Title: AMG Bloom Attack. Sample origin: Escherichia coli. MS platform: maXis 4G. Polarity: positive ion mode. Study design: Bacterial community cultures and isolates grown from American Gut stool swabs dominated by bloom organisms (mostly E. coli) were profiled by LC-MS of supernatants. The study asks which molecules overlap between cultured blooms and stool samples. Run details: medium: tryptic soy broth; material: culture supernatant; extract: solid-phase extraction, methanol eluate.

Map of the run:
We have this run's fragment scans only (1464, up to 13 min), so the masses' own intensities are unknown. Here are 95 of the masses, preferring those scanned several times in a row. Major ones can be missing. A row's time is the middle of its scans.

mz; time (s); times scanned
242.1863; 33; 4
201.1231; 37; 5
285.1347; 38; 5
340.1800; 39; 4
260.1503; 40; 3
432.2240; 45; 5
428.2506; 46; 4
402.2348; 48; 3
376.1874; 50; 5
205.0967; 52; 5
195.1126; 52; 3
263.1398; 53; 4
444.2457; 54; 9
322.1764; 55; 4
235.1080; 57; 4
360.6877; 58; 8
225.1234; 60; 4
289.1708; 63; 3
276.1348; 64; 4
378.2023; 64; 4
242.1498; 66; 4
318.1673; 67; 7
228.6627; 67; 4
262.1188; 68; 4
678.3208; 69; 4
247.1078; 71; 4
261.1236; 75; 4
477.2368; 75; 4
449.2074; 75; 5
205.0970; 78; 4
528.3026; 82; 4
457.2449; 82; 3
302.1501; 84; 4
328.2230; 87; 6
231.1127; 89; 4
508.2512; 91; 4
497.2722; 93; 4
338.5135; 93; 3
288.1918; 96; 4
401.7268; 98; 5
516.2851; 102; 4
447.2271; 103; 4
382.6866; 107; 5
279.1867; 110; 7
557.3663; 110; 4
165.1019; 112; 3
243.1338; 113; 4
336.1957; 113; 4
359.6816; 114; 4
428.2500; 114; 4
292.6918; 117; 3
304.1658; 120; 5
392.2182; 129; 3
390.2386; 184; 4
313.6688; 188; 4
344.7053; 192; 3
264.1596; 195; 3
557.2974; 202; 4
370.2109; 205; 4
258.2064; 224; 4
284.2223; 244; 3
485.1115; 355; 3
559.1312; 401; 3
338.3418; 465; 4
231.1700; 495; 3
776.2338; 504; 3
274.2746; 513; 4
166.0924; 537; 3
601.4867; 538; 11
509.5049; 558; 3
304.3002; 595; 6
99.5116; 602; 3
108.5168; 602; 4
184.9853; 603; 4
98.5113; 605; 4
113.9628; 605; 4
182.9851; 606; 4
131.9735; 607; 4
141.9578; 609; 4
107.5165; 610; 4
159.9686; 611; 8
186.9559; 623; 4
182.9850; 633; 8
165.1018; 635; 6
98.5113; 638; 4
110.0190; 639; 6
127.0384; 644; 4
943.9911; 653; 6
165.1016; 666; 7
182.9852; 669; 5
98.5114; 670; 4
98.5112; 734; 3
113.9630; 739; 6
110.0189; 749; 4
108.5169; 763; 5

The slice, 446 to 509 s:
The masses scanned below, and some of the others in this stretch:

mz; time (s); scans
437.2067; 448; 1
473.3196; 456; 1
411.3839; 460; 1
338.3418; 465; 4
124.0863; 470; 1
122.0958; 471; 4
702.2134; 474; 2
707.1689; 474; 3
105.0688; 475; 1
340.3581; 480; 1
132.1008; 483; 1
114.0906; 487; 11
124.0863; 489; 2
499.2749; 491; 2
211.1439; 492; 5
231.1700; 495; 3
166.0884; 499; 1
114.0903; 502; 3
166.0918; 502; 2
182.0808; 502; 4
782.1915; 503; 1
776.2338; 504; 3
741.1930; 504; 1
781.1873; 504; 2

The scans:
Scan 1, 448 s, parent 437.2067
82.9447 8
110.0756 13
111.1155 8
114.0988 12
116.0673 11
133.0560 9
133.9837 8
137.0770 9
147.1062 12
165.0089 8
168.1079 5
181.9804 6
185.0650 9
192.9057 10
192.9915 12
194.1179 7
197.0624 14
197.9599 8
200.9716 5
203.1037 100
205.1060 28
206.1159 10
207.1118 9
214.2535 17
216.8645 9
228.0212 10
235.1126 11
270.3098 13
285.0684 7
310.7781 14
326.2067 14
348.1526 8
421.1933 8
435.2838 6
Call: Tentative composition C20H29N4O7+. A better scan would help confirm this.

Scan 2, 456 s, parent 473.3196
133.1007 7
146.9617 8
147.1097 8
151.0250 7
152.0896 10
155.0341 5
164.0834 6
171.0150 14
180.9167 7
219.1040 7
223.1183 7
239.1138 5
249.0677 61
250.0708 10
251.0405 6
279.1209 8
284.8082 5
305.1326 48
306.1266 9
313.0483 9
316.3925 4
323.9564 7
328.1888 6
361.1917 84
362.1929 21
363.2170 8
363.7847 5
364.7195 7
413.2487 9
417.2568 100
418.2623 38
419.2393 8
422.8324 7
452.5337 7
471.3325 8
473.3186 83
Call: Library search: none. No formula scored well. Precursor loses C4H8 to 417.2568. Small ions: 133.1007 C10H13+.

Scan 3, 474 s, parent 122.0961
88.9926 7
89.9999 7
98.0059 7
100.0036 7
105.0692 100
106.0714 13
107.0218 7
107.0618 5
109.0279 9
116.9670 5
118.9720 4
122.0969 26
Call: The ion is C8H12N+. Class: Benzene and substituted derivatives. A better scan would help confirm this.
Peak assignments: m/z 105.0692 C8H9+ loss of NH3; m/z 122.0969 C8H12N+ (precursor)

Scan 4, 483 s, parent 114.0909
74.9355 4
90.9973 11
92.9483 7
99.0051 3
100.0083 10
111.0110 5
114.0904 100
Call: Tentative composition C6H12NO+. A better scan would help confirm this.

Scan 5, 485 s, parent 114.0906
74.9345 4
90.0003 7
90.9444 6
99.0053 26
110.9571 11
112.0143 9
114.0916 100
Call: The ion is C6H12NO+. A better scan would help confirm this.

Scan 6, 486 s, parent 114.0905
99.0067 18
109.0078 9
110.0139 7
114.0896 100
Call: Tentative composition C6H12NO+.

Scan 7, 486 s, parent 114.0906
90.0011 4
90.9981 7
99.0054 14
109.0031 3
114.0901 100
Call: Tentative composition C6H12NO+. A better scan would help confirm this.

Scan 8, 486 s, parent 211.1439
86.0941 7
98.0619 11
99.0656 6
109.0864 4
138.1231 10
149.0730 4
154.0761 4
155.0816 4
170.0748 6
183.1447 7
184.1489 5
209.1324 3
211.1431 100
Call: Tentative composition C11H19N2O2+.

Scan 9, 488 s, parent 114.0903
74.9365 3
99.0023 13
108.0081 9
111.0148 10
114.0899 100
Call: Tentative composition C6H12NO+. A better scan would help confirm this.

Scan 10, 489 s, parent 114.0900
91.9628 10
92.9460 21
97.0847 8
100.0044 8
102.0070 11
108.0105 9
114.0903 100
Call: Tentative composition C6H12NO+.

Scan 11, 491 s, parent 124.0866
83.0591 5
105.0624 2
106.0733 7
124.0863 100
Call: Tentative composition C6H10N3+.

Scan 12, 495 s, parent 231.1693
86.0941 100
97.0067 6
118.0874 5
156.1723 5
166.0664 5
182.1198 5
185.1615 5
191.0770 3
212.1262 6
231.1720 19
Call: The ion is C11H23N2O3+. A better scan would help confirm this. Much of the strong signal is not assigned to this ion.

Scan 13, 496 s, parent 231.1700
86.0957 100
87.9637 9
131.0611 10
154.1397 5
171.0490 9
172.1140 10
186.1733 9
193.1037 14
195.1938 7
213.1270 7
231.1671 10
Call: Tentatively H-Ile-Val-OH, CCC(C)C(N)C(=O)NC(C(=O)O)C(C)C or a related isomer (C11H22N2O3, [M+H]+). Class: Carboxylic acids and derivatives. A better scan would help confirm this.
Chance of each structure for C11H22N2O3 [M+H]+: H-Ile-Val-OH, CCC(C)C(N)C(=O)NC(C(=O)O)C(C)C, p=0.47; Leucylvaline, CC(C)CC(N)C(=O)NC(C(=O)O)C(C)C, p=0.06; not listed, p=0.47
Peak assignments: m/z 86.0957 C5H12N+; m/z 231.1671 C11H23N2O3+ (precursor)

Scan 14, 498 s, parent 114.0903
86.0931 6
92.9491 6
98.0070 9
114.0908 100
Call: Tentative composition C6H12NO+. Another ion of the same compound would help confirm this.

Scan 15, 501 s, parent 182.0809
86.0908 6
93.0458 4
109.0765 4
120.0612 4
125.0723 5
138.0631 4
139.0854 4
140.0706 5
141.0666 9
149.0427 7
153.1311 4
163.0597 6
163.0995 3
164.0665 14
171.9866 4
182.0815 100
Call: The ion is C9H12NO3+. A better scan would help confirm this.

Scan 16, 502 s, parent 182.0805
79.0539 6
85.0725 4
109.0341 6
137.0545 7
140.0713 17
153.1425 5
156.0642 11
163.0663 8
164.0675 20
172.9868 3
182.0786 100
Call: The ion is C9H12NO3+. A better scan would help confirm this.

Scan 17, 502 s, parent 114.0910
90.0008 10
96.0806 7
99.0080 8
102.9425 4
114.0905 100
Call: Likely formula C6H11NO ([M+H]+, ion C6H12NO+).

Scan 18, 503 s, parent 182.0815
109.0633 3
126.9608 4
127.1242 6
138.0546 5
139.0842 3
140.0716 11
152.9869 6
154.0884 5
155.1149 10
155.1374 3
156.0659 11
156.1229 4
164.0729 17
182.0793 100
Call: Likely formula C9H11NO3 ([M+H]+, ion C9H12NO3+).

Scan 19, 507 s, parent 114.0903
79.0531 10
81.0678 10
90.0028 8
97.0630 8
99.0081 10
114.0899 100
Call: Tentative composition C6H12NO+.

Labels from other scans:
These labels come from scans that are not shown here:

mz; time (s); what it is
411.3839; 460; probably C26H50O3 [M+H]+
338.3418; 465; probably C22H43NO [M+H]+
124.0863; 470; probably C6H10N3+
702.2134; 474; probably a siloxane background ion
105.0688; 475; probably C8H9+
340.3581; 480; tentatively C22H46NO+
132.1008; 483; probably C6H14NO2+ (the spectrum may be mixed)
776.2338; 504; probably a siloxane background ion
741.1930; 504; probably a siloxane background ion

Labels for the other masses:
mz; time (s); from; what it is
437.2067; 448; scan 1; tentatively C20H29N4O7+
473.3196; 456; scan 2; unlabelled
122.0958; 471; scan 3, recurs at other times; probably C8H12N+ (perhaps background, or a peak's tail)
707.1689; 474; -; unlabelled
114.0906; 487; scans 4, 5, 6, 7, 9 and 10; tentatively C6H12NO+
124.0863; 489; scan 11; tentatively C6H10N3+
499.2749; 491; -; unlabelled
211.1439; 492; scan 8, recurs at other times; tentatively C11H19N2O2+ (perhaps background, or a peak's tail)
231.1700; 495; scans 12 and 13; tentatively H-Ile-Val-OH or an isomer, C11H22N2O3 [M+H]+
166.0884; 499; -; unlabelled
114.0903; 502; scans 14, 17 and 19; probably C6H11NO [M+H]+
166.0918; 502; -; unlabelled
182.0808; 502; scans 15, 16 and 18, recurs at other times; probably C9H11NO3 [M+H]+ (perhaps background, or a peak's tail)
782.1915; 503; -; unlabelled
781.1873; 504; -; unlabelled